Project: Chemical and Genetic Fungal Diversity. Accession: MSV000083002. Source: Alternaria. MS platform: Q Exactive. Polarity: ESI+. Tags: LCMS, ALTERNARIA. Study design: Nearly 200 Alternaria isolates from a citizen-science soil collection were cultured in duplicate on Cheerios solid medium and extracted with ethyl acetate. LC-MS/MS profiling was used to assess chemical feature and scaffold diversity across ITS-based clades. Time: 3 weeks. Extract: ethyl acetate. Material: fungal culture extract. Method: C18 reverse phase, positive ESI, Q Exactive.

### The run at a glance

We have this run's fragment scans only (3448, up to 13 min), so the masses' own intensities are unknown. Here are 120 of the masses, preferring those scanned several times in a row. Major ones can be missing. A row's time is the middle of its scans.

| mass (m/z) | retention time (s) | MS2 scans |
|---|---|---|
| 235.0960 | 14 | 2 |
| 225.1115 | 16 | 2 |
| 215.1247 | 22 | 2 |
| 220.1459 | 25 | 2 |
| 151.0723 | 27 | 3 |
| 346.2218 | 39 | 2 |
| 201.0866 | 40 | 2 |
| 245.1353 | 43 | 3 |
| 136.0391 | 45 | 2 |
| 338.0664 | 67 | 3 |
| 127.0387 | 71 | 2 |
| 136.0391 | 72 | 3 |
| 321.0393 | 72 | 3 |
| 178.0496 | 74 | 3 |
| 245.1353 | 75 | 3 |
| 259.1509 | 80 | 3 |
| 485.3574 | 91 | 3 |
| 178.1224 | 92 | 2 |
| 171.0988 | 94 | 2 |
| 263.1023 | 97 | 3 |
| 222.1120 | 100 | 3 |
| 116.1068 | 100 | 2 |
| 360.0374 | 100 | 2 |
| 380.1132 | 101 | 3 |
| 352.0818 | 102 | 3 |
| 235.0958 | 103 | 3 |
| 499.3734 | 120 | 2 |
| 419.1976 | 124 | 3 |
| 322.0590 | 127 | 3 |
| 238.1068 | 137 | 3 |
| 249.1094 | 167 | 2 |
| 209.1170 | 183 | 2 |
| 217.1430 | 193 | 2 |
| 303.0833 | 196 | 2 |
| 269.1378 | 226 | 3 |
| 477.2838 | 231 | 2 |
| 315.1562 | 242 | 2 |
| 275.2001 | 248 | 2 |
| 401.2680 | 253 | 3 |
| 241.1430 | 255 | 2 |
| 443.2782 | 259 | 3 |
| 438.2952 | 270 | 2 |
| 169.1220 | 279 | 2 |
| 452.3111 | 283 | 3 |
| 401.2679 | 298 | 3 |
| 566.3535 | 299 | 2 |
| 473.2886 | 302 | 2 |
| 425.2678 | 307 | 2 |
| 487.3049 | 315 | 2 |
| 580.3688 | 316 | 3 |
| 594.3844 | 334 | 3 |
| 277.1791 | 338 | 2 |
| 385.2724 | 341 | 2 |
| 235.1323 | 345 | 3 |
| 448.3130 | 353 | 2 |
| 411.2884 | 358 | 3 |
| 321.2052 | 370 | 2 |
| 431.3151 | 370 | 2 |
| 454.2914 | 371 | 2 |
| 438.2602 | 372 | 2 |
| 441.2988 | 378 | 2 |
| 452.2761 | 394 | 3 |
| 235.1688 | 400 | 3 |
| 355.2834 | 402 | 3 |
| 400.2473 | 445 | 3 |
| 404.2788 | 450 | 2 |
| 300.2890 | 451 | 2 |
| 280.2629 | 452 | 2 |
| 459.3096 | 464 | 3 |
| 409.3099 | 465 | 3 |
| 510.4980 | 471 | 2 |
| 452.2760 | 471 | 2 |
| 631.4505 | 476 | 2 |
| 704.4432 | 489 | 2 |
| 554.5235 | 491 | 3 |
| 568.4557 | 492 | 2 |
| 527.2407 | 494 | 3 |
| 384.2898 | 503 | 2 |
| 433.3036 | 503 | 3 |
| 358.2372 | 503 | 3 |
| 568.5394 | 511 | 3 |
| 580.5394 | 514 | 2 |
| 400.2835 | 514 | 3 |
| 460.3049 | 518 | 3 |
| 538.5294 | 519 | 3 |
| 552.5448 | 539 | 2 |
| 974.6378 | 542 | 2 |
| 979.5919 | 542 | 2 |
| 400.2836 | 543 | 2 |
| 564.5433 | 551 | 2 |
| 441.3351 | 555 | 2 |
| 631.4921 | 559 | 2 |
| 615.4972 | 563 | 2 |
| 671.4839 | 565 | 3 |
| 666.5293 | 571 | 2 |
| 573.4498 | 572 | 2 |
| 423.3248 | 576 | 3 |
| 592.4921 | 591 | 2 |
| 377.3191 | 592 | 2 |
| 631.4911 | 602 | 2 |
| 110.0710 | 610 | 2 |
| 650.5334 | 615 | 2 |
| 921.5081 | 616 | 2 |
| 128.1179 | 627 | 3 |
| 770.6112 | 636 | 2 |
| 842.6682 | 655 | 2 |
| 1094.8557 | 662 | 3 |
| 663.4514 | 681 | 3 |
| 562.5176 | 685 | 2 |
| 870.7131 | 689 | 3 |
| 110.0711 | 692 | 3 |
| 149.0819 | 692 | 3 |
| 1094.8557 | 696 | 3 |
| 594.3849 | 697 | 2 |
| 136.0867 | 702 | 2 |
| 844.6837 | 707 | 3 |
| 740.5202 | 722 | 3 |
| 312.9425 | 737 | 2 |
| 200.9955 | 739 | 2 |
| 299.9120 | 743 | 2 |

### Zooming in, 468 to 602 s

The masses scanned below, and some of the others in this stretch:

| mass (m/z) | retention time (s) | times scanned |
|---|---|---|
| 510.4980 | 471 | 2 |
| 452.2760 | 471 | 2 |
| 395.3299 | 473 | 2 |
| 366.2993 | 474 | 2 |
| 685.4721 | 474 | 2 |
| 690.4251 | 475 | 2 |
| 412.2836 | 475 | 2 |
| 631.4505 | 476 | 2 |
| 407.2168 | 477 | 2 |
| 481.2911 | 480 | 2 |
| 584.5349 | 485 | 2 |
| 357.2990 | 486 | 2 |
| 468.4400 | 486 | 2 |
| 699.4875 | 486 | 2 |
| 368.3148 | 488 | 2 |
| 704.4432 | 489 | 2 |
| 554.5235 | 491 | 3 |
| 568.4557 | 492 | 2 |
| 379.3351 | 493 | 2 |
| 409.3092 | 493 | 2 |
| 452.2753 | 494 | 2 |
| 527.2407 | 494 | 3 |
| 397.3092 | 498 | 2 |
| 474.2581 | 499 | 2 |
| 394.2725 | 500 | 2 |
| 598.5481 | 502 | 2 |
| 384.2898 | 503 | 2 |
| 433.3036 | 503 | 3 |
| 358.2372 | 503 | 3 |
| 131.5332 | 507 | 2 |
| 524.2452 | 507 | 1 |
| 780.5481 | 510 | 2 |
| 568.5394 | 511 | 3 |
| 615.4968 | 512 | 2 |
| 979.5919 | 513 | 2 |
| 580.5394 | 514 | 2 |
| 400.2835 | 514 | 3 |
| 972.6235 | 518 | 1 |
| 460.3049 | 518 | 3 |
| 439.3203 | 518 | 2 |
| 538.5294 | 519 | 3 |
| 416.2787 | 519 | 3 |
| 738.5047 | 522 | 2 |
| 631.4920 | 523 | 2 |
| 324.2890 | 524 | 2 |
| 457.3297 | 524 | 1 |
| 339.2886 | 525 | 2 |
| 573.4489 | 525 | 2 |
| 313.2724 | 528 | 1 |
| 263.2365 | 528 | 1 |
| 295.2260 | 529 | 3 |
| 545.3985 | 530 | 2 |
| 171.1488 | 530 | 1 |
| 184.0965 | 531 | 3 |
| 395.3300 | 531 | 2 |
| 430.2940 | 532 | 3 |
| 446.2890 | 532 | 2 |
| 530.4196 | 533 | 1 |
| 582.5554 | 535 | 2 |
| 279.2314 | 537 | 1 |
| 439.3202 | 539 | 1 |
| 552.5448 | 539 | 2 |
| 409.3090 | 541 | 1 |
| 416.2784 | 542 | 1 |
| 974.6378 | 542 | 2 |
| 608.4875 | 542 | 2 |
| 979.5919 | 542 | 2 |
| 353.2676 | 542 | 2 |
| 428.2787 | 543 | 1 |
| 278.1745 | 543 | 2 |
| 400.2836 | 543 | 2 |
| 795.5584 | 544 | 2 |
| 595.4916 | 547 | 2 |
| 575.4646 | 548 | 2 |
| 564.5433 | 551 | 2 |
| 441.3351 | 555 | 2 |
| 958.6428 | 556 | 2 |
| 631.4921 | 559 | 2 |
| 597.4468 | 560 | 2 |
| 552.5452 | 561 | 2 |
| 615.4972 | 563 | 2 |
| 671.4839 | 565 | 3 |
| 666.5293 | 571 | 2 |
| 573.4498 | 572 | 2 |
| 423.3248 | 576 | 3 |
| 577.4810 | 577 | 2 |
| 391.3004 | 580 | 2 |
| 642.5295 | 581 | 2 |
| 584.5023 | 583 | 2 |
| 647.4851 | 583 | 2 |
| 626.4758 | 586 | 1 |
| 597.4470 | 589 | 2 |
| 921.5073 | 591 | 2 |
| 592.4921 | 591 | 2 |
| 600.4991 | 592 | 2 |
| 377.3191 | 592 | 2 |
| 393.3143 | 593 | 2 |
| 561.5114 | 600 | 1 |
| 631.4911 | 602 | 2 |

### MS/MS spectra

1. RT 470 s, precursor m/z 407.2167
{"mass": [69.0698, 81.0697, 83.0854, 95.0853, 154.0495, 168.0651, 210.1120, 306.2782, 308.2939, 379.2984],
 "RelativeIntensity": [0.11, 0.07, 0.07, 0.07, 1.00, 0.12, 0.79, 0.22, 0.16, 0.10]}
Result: Low-mass fragments fit 168.0651 C8H10NO3+, 154.0495 C7H8NO3+, 95.0853 C7H11+, 83.0854 C6H11+, 69.0698 C5H9+. Ranked ion formulas (unconfirmed): C21H31N2O6+, score 0.29. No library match.

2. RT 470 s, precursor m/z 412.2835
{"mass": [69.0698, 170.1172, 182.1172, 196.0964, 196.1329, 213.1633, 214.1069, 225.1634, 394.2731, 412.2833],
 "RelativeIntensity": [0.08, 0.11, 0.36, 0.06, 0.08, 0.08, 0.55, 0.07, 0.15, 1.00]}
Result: Neutral losses: H2O to 394.2731. Fragments: 394.2731 C26H36NO2+, 196.1329 C11H18NO2+, 182.1172 C10H16NO2+, 170.1172 C9H16NO2+. The ion is C26H38NO3+. Class: Prenol lipids.

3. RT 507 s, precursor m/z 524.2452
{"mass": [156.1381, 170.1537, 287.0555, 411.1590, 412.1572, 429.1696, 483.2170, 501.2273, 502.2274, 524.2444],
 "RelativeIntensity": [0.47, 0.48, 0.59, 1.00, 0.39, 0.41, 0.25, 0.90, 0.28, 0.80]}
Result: Low-mass fragments fit 170.1537 C10H20NO+, 156.1381 C9H18NO+. No confident formula. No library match.

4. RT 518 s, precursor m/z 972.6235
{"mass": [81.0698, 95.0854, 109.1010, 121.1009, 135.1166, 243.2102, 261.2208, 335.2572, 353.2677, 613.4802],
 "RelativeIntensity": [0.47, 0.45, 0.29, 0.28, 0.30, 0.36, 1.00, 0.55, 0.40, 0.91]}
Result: Low-mass fragments fit 135.1166 C10H15+, 109.1010 C8H13+, 95.0854 C7H11+, 81.0698 C6H9+. No confident formula. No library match.

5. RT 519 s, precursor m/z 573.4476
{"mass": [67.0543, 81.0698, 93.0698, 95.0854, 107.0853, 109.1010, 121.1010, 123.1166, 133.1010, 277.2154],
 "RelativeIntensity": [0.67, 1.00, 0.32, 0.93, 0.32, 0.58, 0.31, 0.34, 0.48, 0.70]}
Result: Low-mass fragments fit 133.1010 C10H13+, 109.1010 C8H13+, 95.0854 C7H11+, 81.0698 C6H9+, 67.0543 C5H7+. Ranked ion formulas (unconfirmed): C31H61N2O7+, score 0.40. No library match.

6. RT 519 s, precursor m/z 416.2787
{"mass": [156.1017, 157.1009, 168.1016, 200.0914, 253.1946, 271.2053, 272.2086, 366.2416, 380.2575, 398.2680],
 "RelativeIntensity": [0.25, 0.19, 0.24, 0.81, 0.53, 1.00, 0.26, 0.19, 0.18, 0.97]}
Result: Assigned ions: 398.2680 C25H36NO3+, 271.2053 C19H27O+. Likely formula C25H37NO4 ([M+H]+, ion C25H38NO4+).
Ranked candidates for C25H37NO4 [M+H]+: CC1CC(C)C2C(C=CC(C3(C)OC3C)C2C(=O)C2=C(O)C(C(C)C)N(C)C2=O)C1, p=0.35; other, p=0.65

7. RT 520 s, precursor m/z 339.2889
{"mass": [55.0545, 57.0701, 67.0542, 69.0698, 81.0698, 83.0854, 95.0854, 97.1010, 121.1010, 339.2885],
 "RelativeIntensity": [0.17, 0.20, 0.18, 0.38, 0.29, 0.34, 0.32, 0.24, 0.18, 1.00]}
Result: Assigned product ions: 95.0854 C7H11+, 83.0854 C6H11+, 81.0698 C6H9+, 69.0698 C5H9+. Likely formula C21H40O4 ([M+H-H2O]+, ion C21H39O3+). Class: Glycerolipids.

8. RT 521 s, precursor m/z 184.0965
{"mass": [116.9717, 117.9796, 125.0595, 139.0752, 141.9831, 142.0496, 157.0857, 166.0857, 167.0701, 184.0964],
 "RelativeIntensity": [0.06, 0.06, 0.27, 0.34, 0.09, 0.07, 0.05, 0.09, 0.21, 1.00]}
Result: Peaks explained: 167.0701 C9H11O3+, 139.0752 C8H11O2+, 125.0595 C7H9O2+. The ion is C9H14NO3+.
Ranked candidates for C9H13NO3 [M+H]+: 3-Aipta, CC(=O)C1=C(O)C(C(C)C)NC1=O, p=0.10; other, p=0.90

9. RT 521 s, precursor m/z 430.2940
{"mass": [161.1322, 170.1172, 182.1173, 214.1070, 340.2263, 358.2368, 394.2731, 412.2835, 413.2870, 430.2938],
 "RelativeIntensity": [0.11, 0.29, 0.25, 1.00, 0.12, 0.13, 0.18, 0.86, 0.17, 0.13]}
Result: Losses: H2O (water) to 412.2835. Level 2: C26H39NO4 | [M+H]+ | CCC(C)c1c(O)c(C(=O)C2C3C(C)CC(C)CC3C=CC2C2(C)OC2C)c(O)n1C

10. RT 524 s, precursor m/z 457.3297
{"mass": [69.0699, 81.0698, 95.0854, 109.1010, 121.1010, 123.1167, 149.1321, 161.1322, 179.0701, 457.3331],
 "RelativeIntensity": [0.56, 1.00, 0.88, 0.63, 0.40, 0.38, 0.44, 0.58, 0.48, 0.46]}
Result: Peaks explained: 179.0701 C10H11O3+, 161.1322 C12H17+, 109.1010 C8H13+, 95.0854 C7H11+, 81.0698 C6H9+, 69.0699 C5H9+. Likely formula C29H44O4 ([M+H]+, ion C29H45O4+).
Ranked candidates for C29H44O4 [M+H]+: COC(=O)CC1=CC(O)C(CC=C(C)CCC=C(C)CCC=C(C)CCC=C(C)C)CC1=O, p=0.07; CC(=O)C1(C)CCC2C3(C)CCC4(C)CCC(C)(C)CC4C3(C)CCC2(C)C12OC(=O)C2=O, p=0.06; CC(C)=CCCC(C)=CCCC(C)=CCCC(C)(O)CCC12OC1(C)C(=O)C(C)=C(C)C2=O, p=0.04; COC1C(=O)C(C)=C(CC=C(C)CCC=C(C)CCC=C(C)CCC=C(C)C)C(=O)C1OC, p=0.03; other, p=0.80

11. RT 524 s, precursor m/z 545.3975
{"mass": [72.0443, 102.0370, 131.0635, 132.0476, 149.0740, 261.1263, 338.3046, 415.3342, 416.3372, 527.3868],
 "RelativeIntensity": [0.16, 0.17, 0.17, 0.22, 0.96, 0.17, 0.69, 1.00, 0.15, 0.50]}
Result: Likely formula C29H56N2O5S ([M+H]+, ion C29H57N2O5S+). Class: Fatty Acyls.
Ranked candidates for C29H56N2O5S [M+H]+: CCCCCCCCCCCCCCCCCC(=O)SCCNC(=O)CCNC(=O)C(O)C(C)(C)CO (in silico), p=0.21; other, p=0.79

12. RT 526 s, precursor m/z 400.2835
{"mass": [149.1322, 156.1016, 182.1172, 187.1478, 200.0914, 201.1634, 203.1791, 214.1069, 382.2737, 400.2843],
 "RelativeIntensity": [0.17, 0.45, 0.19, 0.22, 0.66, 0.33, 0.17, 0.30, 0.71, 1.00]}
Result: Likely formula C25H37NO3 ([M+H]+, ion C25H38NO3+).
Ranked candidates for C25H37NO3 [M+H]+: CC=C(C)C1C(C)=CC2CCCC(C)C2C1C(=O)C1=C(O)C(C(C)C)N(C)C1=O, p=0.42; CC=C(C)C1C(C)=CC2CCCC(C)C2C1C(O)=C1C(=O)NC(C(C)CC)C1=O (in silico), p=0.04; other, p=0.54

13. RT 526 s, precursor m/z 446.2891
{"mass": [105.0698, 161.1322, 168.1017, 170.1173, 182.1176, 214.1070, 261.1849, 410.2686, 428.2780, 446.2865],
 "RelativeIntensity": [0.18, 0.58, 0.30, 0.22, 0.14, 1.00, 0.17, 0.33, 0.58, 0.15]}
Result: Fragments: 428.2780 C26H38NO4+, 410.2686 C26H36NO3+, 214.1070 C10H16NO4+, 161.1322 C12H17+. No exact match. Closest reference: a known compound, CCC(C)c1c(O)c(C(=O)C2C3C(C)CC(C)CC3C=CC2C2(C)OC2C)c(O)n1C ([M+H]+ 430.2952), shifted by +15.9949 (+O). (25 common, 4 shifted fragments) That gives C26H39NO5 ([M+H]+). Treat the relationship as a lead only.

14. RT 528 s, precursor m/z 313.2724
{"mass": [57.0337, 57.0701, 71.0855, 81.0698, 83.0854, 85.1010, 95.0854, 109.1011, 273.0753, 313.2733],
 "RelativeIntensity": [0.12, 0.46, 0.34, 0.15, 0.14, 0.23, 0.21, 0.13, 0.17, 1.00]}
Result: Fragment formulas: 85.1010 C6H13+, 71.0855 C5H11+, 57.0701 C4H9+. The ion is C19H37O3+. Class: Glycerolipids.

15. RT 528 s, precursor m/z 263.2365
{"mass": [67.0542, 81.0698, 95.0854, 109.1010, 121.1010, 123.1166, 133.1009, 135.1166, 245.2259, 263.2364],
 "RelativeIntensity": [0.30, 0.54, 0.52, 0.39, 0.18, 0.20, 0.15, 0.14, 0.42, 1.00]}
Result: Fragments: 95.0854 C7H11+, 81.0698 C6H9+. The ion is C18H31O+. Class: Fatty Acyls.

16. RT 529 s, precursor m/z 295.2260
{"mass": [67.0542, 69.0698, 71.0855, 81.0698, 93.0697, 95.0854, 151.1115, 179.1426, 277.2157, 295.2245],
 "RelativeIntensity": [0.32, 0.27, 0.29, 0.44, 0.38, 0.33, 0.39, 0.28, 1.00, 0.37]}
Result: Fragments: 277.2157 C18H29O2+, 151.1115 C10H15O+, 81.0698 C6H9+. The ion is C18H31O3+. Class: Fatty Acyls. May be an in-source fragment.

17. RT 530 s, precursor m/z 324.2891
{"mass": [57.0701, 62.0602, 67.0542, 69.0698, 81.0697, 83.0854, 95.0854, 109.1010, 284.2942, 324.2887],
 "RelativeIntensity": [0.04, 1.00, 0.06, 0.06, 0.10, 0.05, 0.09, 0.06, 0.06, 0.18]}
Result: Peaks explained: 109.1010 C8H13+, 95.0854 C7H11+, 81.0697 C6H9+, 62.0602 C2H8NO+. [M+H]+ of NAE 18:2, C20H37NO2.

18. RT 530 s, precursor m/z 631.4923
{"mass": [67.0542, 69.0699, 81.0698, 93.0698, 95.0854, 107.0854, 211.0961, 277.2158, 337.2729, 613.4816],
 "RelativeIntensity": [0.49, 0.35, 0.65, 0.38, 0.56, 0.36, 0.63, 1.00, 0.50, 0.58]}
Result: Fragment formulas: 277.2158 C18H29O2+, 211.0961 C11H15O4+, 81.0698 C6H9+. The ion is C39H67O6+. Class: Glycerolipids.

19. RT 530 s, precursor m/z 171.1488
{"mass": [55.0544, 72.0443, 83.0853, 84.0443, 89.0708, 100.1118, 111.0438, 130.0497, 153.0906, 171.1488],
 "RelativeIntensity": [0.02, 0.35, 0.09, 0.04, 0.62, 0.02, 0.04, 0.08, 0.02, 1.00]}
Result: Fragment formulas: 89.0708 C3H9N2O+, 72.0443 C3H6NO+. Likely formula C9H18N2O ([M+H]+, ion C9H19N2O+).
Ranked candidates for C9H18N2O [M+H]+: 3-Cyclohexyl-1,1-dimethylurea, CN(C)C(=O)NC1CCCCC1, p=0.14; other, p=0.86

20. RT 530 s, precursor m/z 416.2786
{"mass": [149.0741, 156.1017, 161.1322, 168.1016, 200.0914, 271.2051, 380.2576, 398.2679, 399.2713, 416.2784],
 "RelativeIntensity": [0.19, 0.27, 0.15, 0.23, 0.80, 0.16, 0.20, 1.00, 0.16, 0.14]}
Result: Fragments: 398.2679 C25H36NO3+, 200.0914 C9H14NO4+, 156.1017 C8H14NO2+. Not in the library, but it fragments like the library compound (CCC(C)c1c(O)c(C(=O)C2C3C(C)CC(C)CC3C=CC2C2(C)OC2C)c(O)n1C) offset by -14.0157 = -CH2. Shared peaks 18, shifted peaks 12. Formula C25H37NO4, [M+H]+. Reads as one CH2 fewer (demethylated form or lower homolog). Treat the relationship as a lead only.

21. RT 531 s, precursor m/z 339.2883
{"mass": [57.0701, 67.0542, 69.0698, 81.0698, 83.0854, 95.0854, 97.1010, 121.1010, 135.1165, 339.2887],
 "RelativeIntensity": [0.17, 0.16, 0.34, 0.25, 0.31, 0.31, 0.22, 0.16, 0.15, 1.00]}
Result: The ion is C21H39O3+. Class: Glycerolipids. May be an in-source fragment.

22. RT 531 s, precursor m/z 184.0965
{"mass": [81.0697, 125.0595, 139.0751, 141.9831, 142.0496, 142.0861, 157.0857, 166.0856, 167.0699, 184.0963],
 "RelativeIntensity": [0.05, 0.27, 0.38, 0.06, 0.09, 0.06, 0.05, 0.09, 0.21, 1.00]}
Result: Assigned ions: 139.0751 C8H11O2+, 125.0595 C7H9O2+. The ion is C9H14NO3+.

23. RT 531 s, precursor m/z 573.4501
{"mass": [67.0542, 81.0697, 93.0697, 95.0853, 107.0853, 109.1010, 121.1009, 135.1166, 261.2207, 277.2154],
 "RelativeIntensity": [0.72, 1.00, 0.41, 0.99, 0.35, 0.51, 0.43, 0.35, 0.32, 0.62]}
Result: Fragments: 95.0853 C7H11+, 81.0697 C6H9+. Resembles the [M+H]+ spectrum of 4,5,9,9,13,20,20-heptamethyl-24-oxahexacyclo[17.3.2.0<1,18>.0<4,17>.0<5,14>.0< 8,13>]tetracos-10-yl acetate (CC(=O)OC1CCC2(C)C(CCC3(C)C2CCC2C4C5OCC4(CCC5(C)C)CCC23C)C1(C)C, m/z 485.3989); the precursor differs by +C4H8O2. (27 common, 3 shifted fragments) That gives C36H60O5 ([M+H]+). Treat the relationship as a lead only.

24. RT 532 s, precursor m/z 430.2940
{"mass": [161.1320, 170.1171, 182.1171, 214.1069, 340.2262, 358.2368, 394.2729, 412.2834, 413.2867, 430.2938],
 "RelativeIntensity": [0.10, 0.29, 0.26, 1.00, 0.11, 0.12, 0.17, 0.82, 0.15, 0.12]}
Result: Neutral losses: H2O (water) to 412.2834. C26H39NO4, [M+H]+, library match (level 2). SMILES CCC(C)c1c(O)c(C(=O)C2C3C(C)CC(C)CC3C=CC2C2(C)OC2C)c(O)n1C

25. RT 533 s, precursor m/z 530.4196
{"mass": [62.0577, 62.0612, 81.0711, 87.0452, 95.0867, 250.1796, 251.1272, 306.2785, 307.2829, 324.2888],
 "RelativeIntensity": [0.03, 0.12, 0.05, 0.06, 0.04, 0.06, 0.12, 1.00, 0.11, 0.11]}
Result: Fragments: 324.2888 C20H38NO2+, 306.2785 C20H36NO+, 251.1272 C14H19O4+, 250.1796 C15H24NO2+. Ion formula probably C33H56NO4+.

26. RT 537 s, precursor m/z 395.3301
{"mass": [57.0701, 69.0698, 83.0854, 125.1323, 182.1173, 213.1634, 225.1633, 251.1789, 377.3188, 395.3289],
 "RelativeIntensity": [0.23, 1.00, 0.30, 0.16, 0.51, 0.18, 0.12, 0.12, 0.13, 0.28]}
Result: Fragment formulas: 213.1634 C16H21+, 83.0854 C6H11+, 69.0698 C5H9+, 57.0701 C4H9+. The ion is C28H43O+.
Ranked candidates for C28H42O [M+H]+: CC(C)C(C)C=CC(C)C1CC=C2C3=C(CCC21C)C1(C)CCC(O)CC1=CC3, p=0.31; other, p=0.69

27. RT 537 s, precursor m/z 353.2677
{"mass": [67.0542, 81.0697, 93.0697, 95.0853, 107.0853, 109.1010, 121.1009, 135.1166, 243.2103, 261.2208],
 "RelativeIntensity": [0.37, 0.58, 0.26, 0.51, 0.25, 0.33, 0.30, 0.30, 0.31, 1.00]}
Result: Peaks explained: 261.2208 C18H29O+, 95.0853 C7H11+, 81.0697 C6H9+. The ion is C21H37O4+. Class: Fatty Acyls.

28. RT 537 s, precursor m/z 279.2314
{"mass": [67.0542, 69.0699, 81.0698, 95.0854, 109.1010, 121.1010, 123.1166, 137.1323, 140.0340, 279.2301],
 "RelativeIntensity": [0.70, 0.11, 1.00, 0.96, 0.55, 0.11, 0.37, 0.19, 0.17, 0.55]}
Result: Fragments: 109.1010 C8H13+, 95.0854 C7H11+, 81.0698 C6H9+, 67.0542 C5H7+. The ion is C18H31O2+. Class: Fatty Acyls.

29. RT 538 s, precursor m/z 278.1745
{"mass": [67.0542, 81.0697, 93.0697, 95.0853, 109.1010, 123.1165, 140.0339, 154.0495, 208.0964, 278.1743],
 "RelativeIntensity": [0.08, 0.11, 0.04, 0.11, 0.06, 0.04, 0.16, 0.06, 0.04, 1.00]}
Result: Fragments: 140.0339 C6H6NO3+, 95.0853 C7H11+. Likely formula C16H23NO3 ([M+H]+, ion C16H24NO3+).
Ranked candidates for C16H23NO3 [M+H]+: Cordypyridone B, C=CC1(C)CC(C)CC(C)C1c1c(O)ccn(O)c1=O, p=0.18; CC1CC(C)C2c3c(ccn(O)c3=O)OC(C)C2(C)C1, p=0.08; Asperpyridone A, COn1ccc2c(c1=O)C1C(C)CC(C)CC1C(C)O2, p=0.04; Hypocrellutin A, CC1CC(C)C2c3c(ccn(O)c3=O)OC(C)(C1)C2C, p=0.04; Methyl pyridoxatin, C=CC1CC(C)CC(C)C1c1c(O)ccn(OC)c1=O, p=0.03; other, p=0.63

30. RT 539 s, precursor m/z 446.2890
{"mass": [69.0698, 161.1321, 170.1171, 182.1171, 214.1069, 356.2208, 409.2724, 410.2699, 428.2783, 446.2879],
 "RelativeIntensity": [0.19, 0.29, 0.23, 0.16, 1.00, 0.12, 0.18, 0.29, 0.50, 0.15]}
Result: Assigned ions: 428.2783 C26H38NO4+, 214.1069 C10H16NO4+, 170.1171 C9H16NO2+, 161.1321 C12H17+. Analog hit: a known compound | CCC(C)c1c(O)c(C(=O)C2C3C(C)CC(C)CC3C=CC2C2(C)OC2C)c(O)n1C | [M+H]+ | delta +15.9949 | +O. 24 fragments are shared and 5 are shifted. Likely C26H39NO5, observed as [M+H]+. The scaffold is a hypothesis.

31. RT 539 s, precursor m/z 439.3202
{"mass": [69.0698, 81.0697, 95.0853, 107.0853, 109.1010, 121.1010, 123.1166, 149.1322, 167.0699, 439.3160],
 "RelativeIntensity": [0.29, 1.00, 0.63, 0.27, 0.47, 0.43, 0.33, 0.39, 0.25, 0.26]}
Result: Assigned product ions: 149.1322 C11H17+, 123.1166 C9H15+, 109.1010 C8H13+, 95.0853 C7H11+, 81.0697 C6H9+, 69.0698 C5H9+. The ion is C29H43O3+. Class: Prenol lipids.

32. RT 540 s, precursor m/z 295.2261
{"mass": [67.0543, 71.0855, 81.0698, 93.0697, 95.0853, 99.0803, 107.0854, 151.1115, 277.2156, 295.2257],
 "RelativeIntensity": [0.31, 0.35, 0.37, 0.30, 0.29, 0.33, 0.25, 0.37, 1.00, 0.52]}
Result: Likely formula C18H30O3 ([M+H]+, ion C18H31O3+). Class: Fatty Acyls.

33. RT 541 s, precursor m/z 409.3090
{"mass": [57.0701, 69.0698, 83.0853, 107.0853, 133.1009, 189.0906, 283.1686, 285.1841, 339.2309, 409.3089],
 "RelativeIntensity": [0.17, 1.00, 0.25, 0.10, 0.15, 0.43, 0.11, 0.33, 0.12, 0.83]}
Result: Assigned product ions: 189.0906 C12H13O2+, 69.0698 C5H9+. The ion is C28H41O2+. Class: Steroids and steroid derivatives.

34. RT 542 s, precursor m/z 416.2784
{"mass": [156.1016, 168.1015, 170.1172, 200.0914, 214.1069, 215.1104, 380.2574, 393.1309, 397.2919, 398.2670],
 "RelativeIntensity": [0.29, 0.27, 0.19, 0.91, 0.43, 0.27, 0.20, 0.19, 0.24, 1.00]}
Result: Peaks explained: 398.2670 C25H36NO3+, 214.1069 C10H16NO4+, 200.0914 C9H14NO4+. Level 3: related to the [M+H]+ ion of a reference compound, CCC(C)c1c(O)c(C(=O)C2C3C(C)CC(C)CC3C=CC2C2(C)OC2C)c(O)n1C, with -CH2 (-14.0157 Da). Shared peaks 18, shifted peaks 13. Ion C25H38NO4+, neutral C25H37NO4. The scaffold is a hypothesis.

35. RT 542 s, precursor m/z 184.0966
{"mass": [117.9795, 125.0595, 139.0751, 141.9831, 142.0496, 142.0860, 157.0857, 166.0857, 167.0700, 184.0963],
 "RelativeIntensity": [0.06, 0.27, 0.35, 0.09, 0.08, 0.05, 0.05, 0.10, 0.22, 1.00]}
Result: Peaks explained: 167.0700 C9H11O3+, 139.0751 C8H11O2+, 125.0595 C7H9O2+. The ion is C9H14NO3+.
Ranked candidates for C9H13NO3 [M+H]+: 3-Aipta, CC(=O)C1=C(O)C(C(C)C)NC1=O, p=0.10; other, p=0.90

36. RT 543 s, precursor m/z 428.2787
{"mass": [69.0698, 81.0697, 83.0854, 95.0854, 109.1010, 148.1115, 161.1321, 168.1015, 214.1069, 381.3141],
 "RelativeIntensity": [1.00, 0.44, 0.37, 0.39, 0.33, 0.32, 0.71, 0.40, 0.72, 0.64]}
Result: The ion is C26H38NO4+. A better scan would help confirm this.

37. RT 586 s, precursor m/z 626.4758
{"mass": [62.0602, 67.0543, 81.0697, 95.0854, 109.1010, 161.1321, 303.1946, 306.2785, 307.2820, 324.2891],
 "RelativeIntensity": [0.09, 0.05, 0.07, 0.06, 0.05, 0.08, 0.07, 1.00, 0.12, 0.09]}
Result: Fragments: 324.2891 C20H38NO2+, 306.2785 C20H36NO+. Ion formula probably C39H64NO5+.

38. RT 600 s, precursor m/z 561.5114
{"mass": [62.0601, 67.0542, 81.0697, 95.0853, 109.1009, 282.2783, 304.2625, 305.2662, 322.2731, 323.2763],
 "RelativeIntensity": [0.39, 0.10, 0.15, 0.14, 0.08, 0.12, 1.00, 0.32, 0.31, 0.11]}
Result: Low-mass fragments fit 109.1009 C8H13+, 95.0853 C7H11+, 81.0697 C6H9+, 67.0542 C5H7+, 62.0601 C2H8NO+. No confident formula. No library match.

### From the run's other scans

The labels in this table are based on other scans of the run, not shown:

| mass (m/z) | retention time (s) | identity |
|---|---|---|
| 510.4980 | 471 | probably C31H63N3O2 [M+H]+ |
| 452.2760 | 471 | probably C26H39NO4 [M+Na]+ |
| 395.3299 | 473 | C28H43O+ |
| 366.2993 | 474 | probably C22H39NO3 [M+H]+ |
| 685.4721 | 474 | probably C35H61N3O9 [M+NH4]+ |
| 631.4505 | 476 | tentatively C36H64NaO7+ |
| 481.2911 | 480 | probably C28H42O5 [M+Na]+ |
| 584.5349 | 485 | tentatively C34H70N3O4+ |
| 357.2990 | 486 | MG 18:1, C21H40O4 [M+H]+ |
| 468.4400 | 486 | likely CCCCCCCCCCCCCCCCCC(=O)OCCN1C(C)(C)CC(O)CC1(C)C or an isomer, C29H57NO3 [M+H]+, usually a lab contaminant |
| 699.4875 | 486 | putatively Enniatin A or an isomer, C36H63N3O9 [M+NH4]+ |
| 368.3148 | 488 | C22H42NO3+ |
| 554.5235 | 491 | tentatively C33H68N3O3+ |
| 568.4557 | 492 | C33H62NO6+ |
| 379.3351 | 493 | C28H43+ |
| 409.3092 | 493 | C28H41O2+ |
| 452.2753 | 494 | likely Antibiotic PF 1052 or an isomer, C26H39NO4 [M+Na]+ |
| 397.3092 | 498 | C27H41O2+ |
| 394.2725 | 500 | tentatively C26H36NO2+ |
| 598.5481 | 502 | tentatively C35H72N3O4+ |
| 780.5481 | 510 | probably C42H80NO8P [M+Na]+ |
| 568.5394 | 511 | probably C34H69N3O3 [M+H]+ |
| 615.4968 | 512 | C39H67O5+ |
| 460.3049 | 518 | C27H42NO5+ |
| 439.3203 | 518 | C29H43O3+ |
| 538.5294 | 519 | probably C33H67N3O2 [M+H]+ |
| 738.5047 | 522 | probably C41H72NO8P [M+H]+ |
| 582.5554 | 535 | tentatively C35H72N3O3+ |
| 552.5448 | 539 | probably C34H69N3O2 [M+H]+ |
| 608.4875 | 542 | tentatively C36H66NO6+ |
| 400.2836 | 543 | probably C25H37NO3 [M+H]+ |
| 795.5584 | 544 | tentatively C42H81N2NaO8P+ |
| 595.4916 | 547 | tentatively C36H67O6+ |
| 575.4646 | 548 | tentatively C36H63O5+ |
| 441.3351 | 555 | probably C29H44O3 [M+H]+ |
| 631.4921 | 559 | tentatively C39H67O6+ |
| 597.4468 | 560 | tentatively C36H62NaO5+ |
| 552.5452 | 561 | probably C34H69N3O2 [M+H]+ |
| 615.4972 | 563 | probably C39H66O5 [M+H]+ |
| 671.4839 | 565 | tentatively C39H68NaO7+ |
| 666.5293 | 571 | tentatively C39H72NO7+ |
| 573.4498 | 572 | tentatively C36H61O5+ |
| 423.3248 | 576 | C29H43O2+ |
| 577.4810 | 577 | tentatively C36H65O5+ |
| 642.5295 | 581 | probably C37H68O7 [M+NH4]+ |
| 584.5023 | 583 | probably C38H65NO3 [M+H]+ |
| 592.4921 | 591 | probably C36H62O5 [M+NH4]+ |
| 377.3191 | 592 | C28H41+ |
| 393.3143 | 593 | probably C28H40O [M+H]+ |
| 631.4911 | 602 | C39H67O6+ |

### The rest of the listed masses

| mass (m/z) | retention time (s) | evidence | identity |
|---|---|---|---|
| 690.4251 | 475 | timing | probably [M+Na]+ of the molecule that gives 685.4721 (C35H61N3O9) |
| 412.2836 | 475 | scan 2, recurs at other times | C26H38NO3+ (perhaps background, or a peak's tail) |
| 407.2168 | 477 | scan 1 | unassigned |
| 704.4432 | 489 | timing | probably [M+Na]+ of the molecule that gives 699.4875 (putatively Enniatin A or an isomer) |
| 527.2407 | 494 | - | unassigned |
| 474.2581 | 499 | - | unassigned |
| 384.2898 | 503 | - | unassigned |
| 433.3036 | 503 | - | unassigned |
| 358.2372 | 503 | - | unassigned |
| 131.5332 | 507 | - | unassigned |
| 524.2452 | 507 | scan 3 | unassigned |
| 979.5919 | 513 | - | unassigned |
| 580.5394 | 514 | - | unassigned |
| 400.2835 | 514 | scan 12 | probably C25H37NO3 [M+H]+ |
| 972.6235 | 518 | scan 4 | unassigned |
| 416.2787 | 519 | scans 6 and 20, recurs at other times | probably C25H37NO4 [M+H]+ (perhaps background, or a peak's tail) |
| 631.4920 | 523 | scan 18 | C39H67O6+ |
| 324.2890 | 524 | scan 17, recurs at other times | NAE 18:2, C20H37NO2 [M+H]+ (perhaps background, or a peak's tail) |
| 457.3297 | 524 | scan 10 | probably C29H44O4 [M+H]+ |
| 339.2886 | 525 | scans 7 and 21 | probably C21H40O4 [M+H-H2O]+ |
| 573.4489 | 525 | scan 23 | probably C36H60O5 [M+H]+ |
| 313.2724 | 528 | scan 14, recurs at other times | C19H37O3+ (perhaps background, or a peak's tail) |
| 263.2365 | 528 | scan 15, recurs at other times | C18H31O+ (perhaps background, or a peak's tail) |
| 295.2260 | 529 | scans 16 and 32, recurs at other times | probably C18H30O3 [M+H]+ (perhaps background, or a peak's tail) |
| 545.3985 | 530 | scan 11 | probably C29H56N2O5S [M+H]+ |
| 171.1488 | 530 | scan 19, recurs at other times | probably C9H18N2O [M+H]+ (perhaps background, or a peak's tail) |
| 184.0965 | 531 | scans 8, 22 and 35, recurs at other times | C9H14NO3+ (perhaps background, or a peak's tail) |
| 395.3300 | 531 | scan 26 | C28H43O+ |
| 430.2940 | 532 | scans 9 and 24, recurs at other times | putatively CCC(C)c1c(O)c(C(=O)C2C3C(C)CC(C)CC3C=CC2C2(C)OC2C)c(O)n1C, C26H39NO4 [M+H]+ (perhaps background, or a peak's tail) |
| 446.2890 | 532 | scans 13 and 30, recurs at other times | probably C26H39NO5 [M+H]+ (perhaps background, or a peak's tail) |
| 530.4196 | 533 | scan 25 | tentatively C33H56NO4+ |
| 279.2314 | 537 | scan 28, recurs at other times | C18H31O2+ (perhaps background, or a peak's tail) |
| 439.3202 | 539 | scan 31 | C29H43O3+ |
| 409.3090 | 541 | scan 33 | C28H41O2+ |
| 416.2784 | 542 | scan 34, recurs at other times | probably C25H37NO4 [M+H]+ (perhaps background, or a peak's tail) |
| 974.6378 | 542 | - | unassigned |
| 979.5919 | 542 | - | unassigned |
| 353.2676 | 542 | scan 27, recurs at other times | C21H37O4+ (perhaps background, or a peak's tail) |
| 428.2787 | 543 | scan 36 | probably C26H38NO4+ |
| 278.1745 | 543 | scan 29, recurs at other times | probably C16H23NO3 [M+H]+ (perhaps background, or a peak's tail) |
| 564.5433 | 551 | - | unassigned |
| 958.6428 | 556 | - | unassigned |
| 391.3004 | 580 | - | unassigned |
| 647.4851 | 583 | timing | probably [M+Na]+ of the molecule that gives 642.5295 (C37H68O7) |
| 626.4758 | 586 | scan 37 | tentatively C39H64NO5+ |
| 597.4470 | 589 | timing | probably [M+Na]+ of the molecule that gives 592.4921 (C36H62O5) |
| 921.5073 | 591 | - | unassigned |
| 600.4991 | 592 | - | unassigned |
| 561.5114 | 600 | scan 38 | unassigned |

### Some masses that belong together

- At 474 s, 2 masses probably come from one molecule, C35H61N3O9: 685.4721 [M+NH4]+ and 690.4251 [M+Na]+.
- At 486 s, 2 masses probably come from one molecule, putatively Enniatin A or an isomer (C36H63N3O9): 699.4875 [M+NH4]+ and 704.4432 [M+Na]+.
- At 581 s, 2 masses probably come from one molecule, C37H68O7: 642.5295 [M+NH4]+ and 647.4851 [M+Na]+.
- At 591 s, 2 masses probably come from one molecule, C36H62O5: 592.4921 [M+NH4]+ and 597.4470 [M+Na]+.